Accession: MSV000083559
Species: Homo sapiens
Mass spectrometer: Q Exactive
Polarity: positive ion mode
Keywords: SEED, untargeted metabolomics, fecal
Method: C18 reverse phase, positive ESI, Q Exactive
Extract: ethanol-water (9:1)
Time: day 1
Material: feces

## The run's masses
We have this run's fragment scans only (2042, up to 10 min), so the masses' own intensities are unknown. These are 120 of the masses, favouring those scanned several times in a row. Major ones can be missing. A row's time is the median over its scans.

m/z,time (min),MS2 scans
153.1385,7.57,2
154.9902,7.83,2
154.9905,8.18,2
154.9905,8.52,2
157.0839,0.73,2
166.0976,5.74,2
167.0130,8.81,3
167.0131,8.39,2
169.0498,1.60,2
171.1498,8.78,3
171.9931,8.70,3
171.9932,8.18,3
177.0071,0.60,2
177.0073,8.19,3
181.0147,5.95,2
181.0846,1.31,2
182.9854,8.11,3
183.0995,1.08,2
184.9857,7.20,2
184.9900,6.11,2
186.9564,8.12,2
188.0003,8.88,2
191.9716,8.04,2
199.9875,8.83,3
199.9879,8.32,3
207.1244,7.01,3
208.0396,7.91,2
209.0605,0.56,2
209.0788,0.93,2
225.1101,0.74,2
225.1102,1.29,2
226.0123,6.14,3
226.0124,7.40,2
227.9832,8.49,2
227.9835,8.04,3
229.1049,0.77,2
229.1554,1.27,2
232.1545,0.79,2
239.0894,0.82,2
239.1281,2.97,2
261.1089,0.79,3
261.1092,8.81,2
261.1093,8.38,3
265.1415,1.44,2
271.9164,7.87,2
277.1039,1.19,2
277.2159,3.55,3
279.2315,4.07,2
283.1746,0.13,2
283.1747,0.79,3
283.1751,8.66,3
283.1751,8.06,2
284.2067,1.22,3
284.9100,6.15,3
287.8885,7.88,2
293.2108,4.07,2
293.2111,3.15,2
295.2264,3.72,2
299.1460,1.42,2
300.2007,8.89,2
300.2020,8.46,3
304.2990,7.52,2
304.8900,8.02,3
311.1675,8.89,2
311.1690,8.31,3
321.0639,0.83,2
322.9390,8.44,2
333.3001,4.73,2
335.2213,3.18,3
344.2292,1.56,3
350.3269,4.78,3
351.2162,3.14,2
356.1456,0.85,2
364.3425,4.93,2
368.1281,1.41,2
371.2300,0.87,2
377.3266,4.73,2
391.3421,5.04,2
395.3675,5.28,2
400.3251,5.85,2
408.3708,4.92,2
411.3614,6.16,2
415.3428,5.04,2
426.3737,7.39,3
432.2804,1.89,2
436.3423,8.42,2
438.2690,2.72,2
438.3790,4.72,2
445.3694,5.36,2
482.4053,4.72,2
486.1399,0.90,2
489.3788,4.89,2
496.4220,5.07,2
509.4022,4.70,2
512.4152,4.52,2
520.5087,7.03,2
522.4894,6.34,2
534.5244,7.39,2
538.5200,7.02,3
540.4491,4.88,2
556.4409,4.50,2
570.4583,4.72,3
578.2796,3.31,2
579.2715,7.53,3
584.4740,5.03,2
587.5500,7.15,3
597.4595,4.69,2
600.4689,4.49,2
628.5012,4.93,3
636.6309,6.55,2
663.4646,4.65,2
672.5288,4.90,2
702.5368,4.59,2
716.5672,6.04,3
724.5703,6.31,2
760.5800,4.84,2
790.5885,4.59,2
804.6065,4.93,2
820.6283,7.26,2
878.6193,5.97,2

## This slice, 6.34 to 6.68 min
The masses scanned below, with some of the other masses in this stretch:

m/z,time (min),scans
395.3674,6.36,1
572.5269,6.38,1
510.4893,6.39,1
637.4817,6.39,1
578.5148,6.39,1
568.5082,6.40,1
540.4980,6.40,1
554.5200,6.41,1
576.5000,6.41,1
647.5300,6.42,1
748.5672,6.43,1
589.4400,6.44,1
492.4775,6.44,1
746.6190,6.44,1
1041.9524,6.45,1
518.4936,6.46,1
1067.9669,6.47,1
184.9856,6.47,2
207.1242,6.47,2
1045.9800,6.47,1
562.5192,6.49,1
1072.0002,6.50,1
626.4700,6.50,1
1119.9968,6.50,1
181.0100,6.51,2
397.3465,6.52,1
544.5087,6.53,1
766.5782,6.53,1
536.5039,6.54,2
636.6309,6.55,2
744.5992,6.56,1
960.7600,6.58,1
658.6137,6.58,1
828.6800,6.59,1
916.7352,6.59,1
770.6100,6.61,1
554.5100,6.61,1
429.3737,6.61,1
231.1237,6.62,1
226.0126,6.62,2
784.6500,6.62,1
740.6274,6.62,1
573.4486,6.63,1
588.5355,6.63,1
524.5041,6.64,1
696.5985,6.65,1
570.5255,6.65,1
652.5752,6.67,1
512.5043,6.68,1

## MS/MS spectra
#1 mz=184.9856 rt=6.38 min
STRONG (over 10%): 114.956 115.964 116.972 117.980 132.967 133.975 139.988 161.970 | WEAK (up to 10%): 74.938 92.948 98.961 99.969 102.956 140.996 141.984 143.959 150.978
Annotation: Reads as inorganic or metal-containing ion. (p = 0.80)

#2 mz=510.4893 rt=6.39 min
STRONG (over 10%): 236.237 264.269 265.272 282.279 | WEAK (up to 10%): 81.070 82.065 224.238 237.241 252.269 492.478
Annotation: ceramide; Cer 32:1;O2; C32H63NO3; [M+H]+.
Peak formulas, by exact mass: 82.065: C5H8N+; 236.237: C16H30N+; 252.269: C17H34N+; 264.269: C18H34N+; 282.279: C18H36NO+; 492.478: C32H62NO2+ (loss of H2O)

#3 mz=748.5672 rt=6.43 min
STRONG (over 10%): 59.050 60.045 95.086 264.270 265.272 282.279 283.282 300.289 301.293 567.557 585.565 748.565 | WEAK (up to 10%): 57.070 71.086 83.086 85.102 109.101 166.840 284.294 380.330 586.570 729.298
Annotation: A weak lead: HexCer 36:2;O2, C42H79NO8, [M+Na]+. This ion alone may not settle the call. (p = 0.69).
Peak formulas, by exact mass: 57.070: C4H9+; 59.050: C3H7O+; 60.045: C2H6NO+; 71.086: C5H11+; 83.086: C6H11+; 85.102: C6H13+; 95.086: C7H11+; 109.101: C8H13+; 264.270: C18H34N+; 282.279: C18H36NO+; 284.294: C18H38NO+; 300.289: C18H38NO2+; 585.565: C40H73O2+; 748.565: C42H79NNaO8+ (precursor)

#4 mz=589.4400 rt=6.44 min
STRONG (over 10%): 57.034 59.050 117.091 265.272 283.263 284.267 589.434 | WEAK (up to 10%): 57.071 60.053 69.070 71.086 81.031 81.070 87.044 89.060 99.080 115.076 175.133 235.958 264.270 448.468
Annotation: Best ion formula, uncertain: C38H62KO2+. This ion alone may not settle the call. (p = 0.70).
Peak formulas, by exact mass: 57.034: C3H5O+; 57.071: C4H9+; 59.050: C3H7O+; 69.070: C5H9+; 71.086: C5H11+; 81.070: C6H9+; 87.044: C4H7O2+; 99.080: C6H11O+; 115.076: C6H11O2+; 117.091: C6H13O2+; 283.263: C18H35O2+; 589.434: C38H62KO2+ (precursor)

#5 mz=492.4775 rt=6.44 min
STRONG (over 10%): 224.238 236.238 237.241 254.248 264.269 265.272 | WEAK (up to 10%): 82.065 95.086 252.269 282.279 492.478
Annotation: Appears at about the same time as scan 2, and together they fit one molecule, C32H63NO3, as [M+H]+ there and [M+H-H2O]+ here. The ion is then C32H62NO2+.
Peak formulas, by exact mass: 82.065: C5H8N+; 224.238: C15H30N+; 236.238: C16H30N+; 252.269: C17H34N+; 254.248: C16H32NO+; 264.269: C18H34N+; 282.279: C18H36NO+; 492.478: C32H62NO2+ (precursor)

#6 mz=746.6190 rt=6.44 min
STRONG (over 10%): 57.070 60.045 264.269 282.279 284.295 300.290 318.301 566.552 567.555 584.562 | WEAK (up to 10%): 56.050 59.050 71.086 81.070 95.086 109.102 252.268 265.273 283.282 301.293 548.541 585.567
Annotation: C42H84NO9+; most likely C42H83NO9 as [M+H]+. No structure assigned. (p = 0.94).
Peak formulas, by exact mass: 57.070: C4H9+; 59.050: C3H7O+; 60.045: C2H6NO+; 71.086: C5H11+; 81.070: C6H9+; 95.086: C7H11+; 109.102: C8H13+; 252.268: C17H34N+; 264.269: C18H34N+; 282.279: C18H36NO+; 284.295: C18H38NO+; 300.290: C18H38NO2+; 318.301: C18H40NO3+; 548.541: C36H70NO2+; 566.552: C36H72NO3+; 584.562: C36H74NO4+

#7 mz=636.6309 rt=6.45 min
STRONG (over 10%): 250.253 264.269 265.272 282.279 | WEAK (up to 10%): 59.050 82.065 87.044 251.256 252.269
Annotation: Fragments are those of a ceramide. Mass fits Cer 18:1;O2/23:0, C41H81NO3, as [M+H]+.
Peak formulas, by exact mass: 59.050: C3H7O+; 87.044: C4H7O2+; 250.253: C17H32N+; 252.269: C17H34N+; 264.269: C18H34N+; 282.279: C18H36NO+

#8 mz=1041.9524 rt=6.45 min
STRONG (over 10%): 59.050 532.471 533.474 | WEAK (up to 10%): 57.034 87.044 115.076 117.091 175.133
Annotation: Comes out with scan 2, and the two masses fit one molecule, C32H63NO3, as [M+H]+ there and [2M+Na]+ here. That would make the ion C64H126N2NaO6+.

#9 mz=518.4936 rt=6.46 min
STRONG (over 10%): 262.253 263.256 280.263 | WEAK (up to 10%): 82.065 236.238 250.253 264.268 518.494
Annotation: Ion formula C34H64NO2+; adduct and structure open. (p = 1.00).
Peak formulas, by exact mass: 82.065: C5H8N+; 250.253: C17H32N+; 262.253: C18H32N+; 264.268: C18H34N+; 280.263: C18H34NO+; 518.494: C34H64NO2+ (precursor)

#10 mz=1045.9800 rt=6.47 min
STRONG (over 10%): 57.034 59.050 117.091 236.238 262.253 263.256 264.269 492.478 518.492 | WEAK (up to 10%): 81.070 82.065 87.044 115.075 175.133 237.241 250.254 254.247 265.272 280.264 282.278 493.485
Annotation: A weak lead: Cer 32:0;O2, C32H65NO3, [2M+Na]+. This ion alone may not settle the call. (p = 0.55).
Peak formulas, by exact mass: 57.034: C3H5O+; 59.050: C3H7O+; 82.065: C5H8N+; 117.091: C6H13O2+; 236.238: C16H30N+; 250.254: C17H32N+; 254.247: C16H32NO+; 262.253: C18H32N+; 264.269: C18H34N+; 280.264: C18H34NO+

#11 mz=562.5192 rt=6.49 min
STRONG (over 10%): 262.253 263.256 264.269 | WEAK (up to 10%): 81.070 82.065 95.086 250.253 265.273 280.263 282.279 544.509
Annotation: A weak lead: Cer 36:3;O2, C36H67NO3, [M+H]+. (p = 0.59).
Peak formulas, by exact mass: 82.065: C5H8N+; 250.253: C17H32N+; 262.253: C18H32N+; 264.269: C18H34N+; 280.263: C18H34NO+; 544.509: C36H66NO2+ (loss of H2O)

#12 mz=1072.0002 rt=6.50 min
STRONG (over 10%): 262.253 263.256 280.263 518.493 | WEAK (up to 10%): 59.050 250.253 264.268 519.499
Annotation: Likely the lipid Cer 34:2;O2 (C34H65NO3, [2M+H]+). This ion alone may not settle the call. (p = 0.89).
Peak formulas, by exact mass: 59.050: C3H7O+; 250.253: C17H32N+; 262.253: C18H32N+; 264.268: C18H34N+; 280.263: C18H34NO+; 518.493: C34H64NO2+

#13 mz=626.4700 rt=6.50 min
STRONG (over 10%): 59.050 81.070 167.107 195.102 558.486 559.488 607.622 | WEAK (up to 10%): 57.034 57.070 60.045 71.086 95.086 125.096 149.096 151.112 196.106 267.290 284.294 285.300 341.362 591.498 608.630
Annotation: Fragments with one fitting formula: 81.070 C6H9+, 60.045 C2H6NO+, 59.050 C3H7O+, 57.070 C4H9+.

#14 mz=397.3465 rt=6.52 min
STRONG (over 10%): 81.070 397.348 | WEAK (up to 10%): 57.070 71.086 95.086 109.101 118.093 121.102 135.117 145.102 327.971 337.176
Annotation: Tentatively Ergosterol, CC(C)C(C)C=CC(C)C1CCC2C3=CC=C4CC(O)CCC4(C)C3CCC21C (C28H44O, [M+H]+). (p = 0.56). Likely class: Steroids and steroid derivatives.
Chance of each structure for C28H44O [M+H]+: 0.56 Ergosterol, CC(C)C(C)C=CC(C)C1CCC2C3=CC=C4CC(O)CCC4(C)C3CCC21C; 0.20 campesta-3,5-dien-7-one, CC(C)C(C)CCC(C)C1CCC2C3C(=O)C=C4C=CCCC4(C)C3CCC12C; 0.08 CC(C)C(C)C(=O)CC(C)C1CCC2C3C=CC4=CCCCC4(C)C3CCC12C; 0.04 CC(C)CCCC(C)C1CCC2C3CC(C=O)=C4C=CCCC4(C)C3CCC12C; 0.12 other
Peak formulas, by exact mass: 57.070: C4H9+; 71.086: C5H11+; 81.070: C6H9+; 95.086: C7H11+; 109.101: C8H13+; 121.102: C9H13+; 135.117: C10H15+; 145.102: C11H13+; 397.348: C28H45O+ (precursor)

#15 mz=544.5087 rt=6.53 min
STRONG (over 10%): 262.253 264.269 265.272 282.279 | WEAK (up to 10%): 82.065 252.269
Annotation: Appears at about the same time as scan 11, and the two masses fit one molecule, C36H67NO3, as [M+H]+ there and [M+H-H2O]+ here. Level 3: Cer 18:1;O2/18:2 | C36H67NO3 | [M+H-H2O]+.
Peak formulas, by exact mass: 82.065: C5H8N+; 252.269: C17H34N+; 262.253: C18H32N+; 264.269: C18H34N+; 282.279: C18H36NO+

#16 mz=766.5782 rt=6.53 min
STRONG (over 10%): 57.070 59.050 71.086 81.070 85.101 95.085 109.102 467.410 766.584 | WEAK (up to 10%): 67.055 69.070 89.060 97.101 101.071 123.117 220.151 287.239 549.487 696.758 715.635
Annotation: Best ion formula, uncertain: C42H81NNaO9+. A better scan would help confirm this. (p = 0.69).
Peak formulas, by exact mass: 57.070: C4H9+; 59.050: C3H7O+; 67.055: C5H7+; 69.070: C5H9+; 71.086: C5H11+; 81.070: C6H9+; 85.101: C6H13+; 95.085: C7H11+; 97.101: C7H13+; 109.102: C8H13+; 123.117: C9H15+; 287.239: C20H31O+; 766.584: C42H81NNaO9+ (precursor)

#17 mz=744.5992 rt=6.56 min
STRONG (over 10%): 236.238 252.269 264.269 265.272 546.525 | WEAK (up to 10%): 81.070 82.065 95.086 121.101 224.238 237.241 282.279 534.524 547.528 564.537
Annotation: C42H82NO9+; most likely C42H81NO9 as [M+H]+. No structure assigned. (p = 0.99). Likely class: Sphingolipids.
Peak formulas, by exact mass: 81.070: C6H9+; 224.238: C15H30N+; 236.238: C16H30N+; 252.269: C17H34N+; 264.269: C18H34N+; 282.279: C18H36NO+; 546.525: C36H68NO2+; 547.528: C40H67+; 564.537: C36H70NO3+

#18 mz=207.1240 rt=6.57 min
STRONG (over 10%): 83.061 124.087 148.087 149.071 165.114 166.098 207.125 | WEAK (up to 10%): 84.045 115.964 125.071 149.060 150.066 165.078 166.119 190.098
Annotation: Ion formula C10H15N4O+; adduct and structure open. (p = 1.00).
Peak formulas, by exact mass: 83.061: C4H7N2+; 124.087: C6H10N3+ (loss of C4H5NO); 125.071: C6H9N2O+ (loss of C4H6N2); 148.087: C8H10N3+ (loss of C2H5NO); 149.071: C8H9N2O+ (loss of C2H6N2); 150.066: C7H8N3O+ (loss of C3H7N); 165.114: C8H13N4+ (loss of C2H2O); 166.098: C8H12N3O+ (loss of C2H3N); 190.098: C10H12N3O+ (loss of NH3); 207.125: C10H15N4O+ (precursor)

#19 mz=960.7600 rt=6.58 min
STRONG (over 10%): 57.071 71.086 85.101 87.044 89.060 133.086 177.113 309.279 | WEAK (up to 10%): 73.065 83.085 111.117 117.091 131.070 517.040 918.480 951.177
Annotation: C50H106NO15+; most likely C50H102O15 as [M+NH4]+. No structure assigned. (p = 0.88).
Chance of each structure for C50H102O15 [M+NH4]+: 0.15 CCCCCCCCCCCCCCCCCCCCCCOCCOCCOCCOCCOCCOCCOCCOCCOCCOCCOCCOCCOCCOCCO (in silico); 0.85 other
Peak formulas, by exact mass: 57.071: C4H9+; 71.086: C5H11+; 73.065: C4H9O+; 85.101: C6H13+; 87.044: C4H7O2+; 89.060: C4H9O2+; 117.091: C6H13O2+; 131.070: C6H11O3+; 133.086: C6H13O3+; 177.113: C8H17O4+; 309.279: C20H37O2+

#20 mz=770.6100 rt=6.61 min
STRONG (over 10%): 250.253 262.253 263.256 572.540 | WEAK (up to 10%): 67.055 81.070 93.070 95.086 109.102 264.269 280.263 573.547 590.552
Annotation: C44H84NO9+; most likely C44H83NO9 as [M+H]+. No structure assigned. (p = 0.96). Likely class: Sphingolipids.
Peak formulas, by exact mass: 81.070: C6H9+; 95.086: C7H11+; 250.253: C17H32N+; 262.253: C18H32N+; 264.269: C18H34N+; 280.263: C18H34NO+; 572.540: C38H70NO2+; 590.552: C38H72NO3+

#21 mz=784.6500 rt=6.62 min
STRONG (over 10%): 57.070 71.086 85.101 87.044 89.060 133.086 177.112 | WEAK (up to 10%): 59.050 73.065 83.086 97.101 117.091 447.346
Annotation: C42H90NO11+; most likely C42H86O11 as [M+NH4]+. No structure assigned. (p = 0.92).
Chance of each structure for C42H86O11 [M+NH4]+: 0.43 CCCCCCCCCCCCCCCCCCCCCCOCCOCCOCCOCCOCCOCCOCCOCCOCCOCCO; 0.03 CCCCCCCCCCCCCCCCCCCCOCC(C)OCC(C)OCCOCCOCCOCCOCCOCCOCCOCCO (in silico); 0.54 other
Peak formulas, by exact mass: 57.070: C4H9+; 59.050: C3H7O+; 71.086: C5H11+; 73.065: C4H9O+; 83.086: C6H11+; 85.101: C6H13+; 87.044: C4H7O2+; 97.101: C7H13+; 117.091: C6H13O2+

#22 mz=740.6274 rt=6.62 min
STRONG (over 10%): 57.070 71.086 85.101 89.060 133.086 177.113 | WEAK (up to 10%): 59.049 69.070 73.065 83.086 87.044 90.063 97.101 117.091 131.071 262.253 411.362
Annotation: C40H86NO10+; most likely C40H82O10 as [M+NH4]+. No structure assigned. (p = 0.91).
Chance of each structure for C40H82O10 [M+NH4]+: 0.16 CCCCCCCCCCCCCCCCCCCCCCOCCOCCOCCOCCOCCOCCOCCOCCOCCO (in silico); 0.84 other
Peak formulas, by exact mass: 57.070: C4H9+; 59.049: C3H7O+; 71.086: C5H11+; 73.065: C4H9O+; 83.086: C6H11+; 85.101: C6H13+; 87.044: C4H7O2+; 97.101: C7H13+; 117.091: C6H13O2+; 262.253: C18H32N+

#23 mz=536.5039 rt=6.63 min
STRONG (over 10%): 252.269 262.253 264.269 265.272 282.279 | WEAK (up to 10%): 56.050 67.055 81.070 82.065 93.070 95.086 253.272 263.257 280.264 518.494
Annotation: Level 3: Cer 18:1;O2/16:1 | C34H65NO3 | [M+H]+.
Peak formulas, by exact mass: 56.050: C3H6N+; 81.070: C6H9+; 82.065: C5H8N+; 95.086: C7H11+; 252.269: C17H34N+; 262.253: C18H32N+; 264.269: C18H34N+; 282.279: C18H36NO+; 518.494: C34H64NO2+ (loss of H2O)

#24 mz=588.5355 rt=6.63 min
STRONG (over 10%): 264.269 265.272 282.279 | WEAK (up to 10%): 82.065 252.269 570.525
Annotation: C38H70NO3+; most likely C38H69NO3 as [M+H]+. No structure assigned. (p = 0.99). Likely class: Sphingolipids.
Peak formulas, by exact mass: 82.065: C5H8N+; 252.269: C17H34N+; 264.269: C18H34N+; 282.279: C18H36NO+; 570.525: C38H68NO2+ (loss of H2O)

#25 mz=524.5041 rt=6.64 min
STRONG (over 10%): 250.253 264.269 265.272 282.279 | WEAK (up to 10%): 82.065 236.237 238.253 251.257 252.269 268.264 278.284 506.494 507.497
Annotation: Lipid: Cer 33:1;O2 (C33H65NO3, [M+H]+).
Peak formulas, by exact mass: 82.065: C5H8N+; 236.237: C16H30N+; 238.253: C16H32N+; 250.253: C17H32N+; 252.269: C17H34N+; 264.269: C18H34N+; 268.264: C17H34NO+; 278.284: C19H36N+; 282.279: C18H36NO+; 506.494: C33H64NO2+ (loss of H2O)

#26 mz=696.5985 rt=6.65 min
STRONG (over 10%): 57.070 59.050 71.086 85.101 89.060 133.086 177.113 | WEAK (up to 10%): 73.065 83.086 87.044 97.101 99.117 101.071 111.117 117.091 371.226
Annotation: C38H82NO9+; most likely C38H78O9 as [M+NH4]+. No structure assigned. (p = 0.97). Likely class: Organooxygen compounds.
Chance of each structure for C38H78O9 [M+NH4]+: 0.18 CCCCCCCCCCCCCCCCCCCCCCOCCOCCOCCOCCOCCOCCOCCOCCO (in silico); 0.82 other
Peak formulas, by exact mass: 57.070: C4H9+; 59.050: C3H7O+; 71.086: C5H11+; 73.065: C4H9O+; 83.086: C6H11+; 85.101: C6H13+; 87.044: C4H7O2+; 97.101: C7H13+; 111.117: C8H15+; 117.091: C6H13O2+; 371.226: C16H35O9+

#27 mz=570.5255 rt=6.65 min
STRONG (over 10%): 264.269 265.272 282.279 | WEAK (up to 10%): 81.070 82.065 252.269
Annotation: Elutes with scan 24, and the two masses fit one molecule, C38H69NO3, as [M+H]+ there and [M+H-H2O]+ here. A weak lead: Cer 38:4;O2, C38H69NO3, [M+H-H2O]+. (p = 0.57).
Peak formulas, by exact mass: 252.269: C17H34N+; 264.269: C18H34N+; 282.279: C18H36NO+

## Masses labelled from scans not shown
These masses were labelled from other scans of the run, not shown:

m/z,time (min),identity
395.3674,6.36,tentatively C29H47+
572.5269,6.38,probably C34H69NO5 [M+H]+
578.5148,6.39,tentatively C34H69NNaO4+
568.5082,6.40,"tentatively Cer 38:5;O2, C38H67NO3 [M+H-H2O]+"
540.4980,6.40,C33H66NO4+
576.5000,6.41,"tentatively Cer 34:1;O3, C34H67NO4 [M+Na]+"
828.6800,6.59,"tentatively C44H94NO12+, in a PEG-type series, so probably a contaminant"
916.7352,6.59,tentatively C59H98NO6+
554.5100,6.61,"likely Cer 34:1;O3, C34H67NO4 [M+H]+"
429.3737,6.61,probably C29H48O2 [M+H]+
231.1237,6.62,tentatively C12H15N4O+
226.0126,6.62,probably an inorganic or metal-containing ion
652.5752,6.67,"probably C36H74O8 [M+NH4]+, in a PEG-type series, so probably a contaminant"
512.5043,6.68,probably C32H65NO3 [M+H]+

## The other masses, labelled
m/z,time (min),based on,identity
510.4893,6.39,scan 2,"Cer 32:1;O2, C32H63NO3 [M+H]+"
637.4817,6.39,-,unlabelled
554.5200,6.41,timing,probably [M+H]+ of the molecule that gives 576.5000 (tentatively Cer 34:1;O3)
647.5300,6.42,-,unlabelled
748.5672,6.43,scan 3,"tentatively HexCer 36:2;O2, C42H79NO8 [M+Na]+"
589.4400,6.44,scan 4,tentatively C38H62KO2+
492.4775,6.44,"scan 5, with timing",probably [M+H-H2O]+ of the molecule that gives 510.4893 (Cer 32:1;O2)
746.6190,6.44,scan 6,probably C42H83NO9 [M+H]+
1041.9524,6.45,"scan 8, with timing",probably [2M+Na]+ of the molecule that gives 510.4893 (Cer 32:1;O2)
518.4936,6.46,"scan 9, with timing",probably [M+H-H2O]+ of the molecule that gives 536.5039 (Cer 18:1;O2/16:1)
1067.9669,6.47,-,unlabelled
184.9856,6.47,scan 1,probably an inorganic or metal-containing ion
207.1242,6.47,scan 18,C10H15N4O+
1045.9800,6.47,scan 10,"tentatively Cer 32:0;O2, C32H65NO3 [2M+Na]+"
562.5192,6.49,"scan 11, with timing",probably [M+H]+ of the molecule that gives 544.5087 (Cer 18:1;O2/18:2)
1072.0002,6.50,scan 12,"likely Cer 34:2;O2, C34H65NO3 [2M+H]+"
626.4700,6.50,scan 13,unlabelled
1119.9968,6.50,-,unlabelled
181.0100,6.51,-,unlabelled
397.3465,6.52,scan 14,"tentatively Ergosterol, C28H44O [M+H]+"
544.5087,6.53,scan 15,"Cer 18:1;O2/18:2, C36H67NO3 [M+H-H2O]+"
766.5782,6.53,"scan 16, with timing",probably [M+Na]+ of the molecule that gives 744.5992 (C42H81NO9)
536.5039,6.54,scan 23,"Cer 18:1;O2/16:1, C34H65NO3 [M+H]+"
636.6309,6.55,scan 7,"Cer 18:1;O2/23:0, C41H81NO3 [M+H]+"
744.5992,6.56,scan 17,probably C42H81NO9 [M+H]+
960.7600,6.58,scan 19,probably C50H102O15 [M+NH4]+
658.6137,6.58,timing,probably [M+Na]+ of the molecule that gives 636.6309 (Cer 18:1;O2/23:0)
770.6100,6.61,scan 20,probably C44H83NO9 [M+H]+
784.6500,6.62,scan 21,"probably C42H86O11 [M+NH4]+, in a PEG-type series, so probably a contaminant"
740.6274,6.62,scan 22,"probably C40H82O10 [M+NH4]+, in a PEG-type series, so probably a contaminant"
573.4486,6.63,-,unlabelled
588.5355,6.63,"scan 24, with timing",probably [M+H]+ of the molecule that gives 570.5255 (tentatively Cer 38:4;O2)
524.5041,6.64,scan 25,"Cer 33:1;O2, C33H65NO3 [M+H]+"
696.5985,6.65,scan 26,"probably C38H78O9 [M+NH4]+, in a PEG-type series, so probably a contaminant"
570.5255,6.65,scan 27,"tentatively Cer 38:4;O2, C38H69NO3 [M+H-H2O]+"

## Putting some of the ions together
- At 6.39 min, 3 masses probably come from one molecule, Cer 32:1;O2 (C32H63NO3): 510.4893 [M+H]+, 492.4775 [M+H-H2O]+ and 1041.9524 [2M+Na]+.
- At 6.41 min, 2 masses probably come from one molecule, tentatively Cer 34:1;O3 (C34H67NO4): 576.5000 [M+Na]+ and 554.5200 [M+H]+.
- At 6.53 min, 2 masses probably come from one molecule, Cer 18:1;O2/18:2 (C36H67NO3): 544.5087 [M+H-H2O]+ and 562.5192 [M+H]+.
- At 6.54 min, 2 masses probably come from one molecule, Cer 18:1;O2/16:1 (C34H65NO3): 536.5039 [M+H]+ and 518.4936 [M+H-H2O]+.
- At 6.55 min, 2 masses probably come from one molecule, Cer 18:1;O2/23:0 (C41H81NO3): 636.6309 [M+H]+ and 658.6137 [M+Na]+.
- At 6.56 min, 2 masses probably come from one molecule, C42H81NO9: 744.5992 [M+H]+ and 766.5782 [M+Na]+.
- At 6.65 min, 2 masses probably come from one molecule, tentatively Cer 38:4;O2 (C38H69NO3): 570.5255 [M+H-H2O]+ and 588.5355 [M+H]+.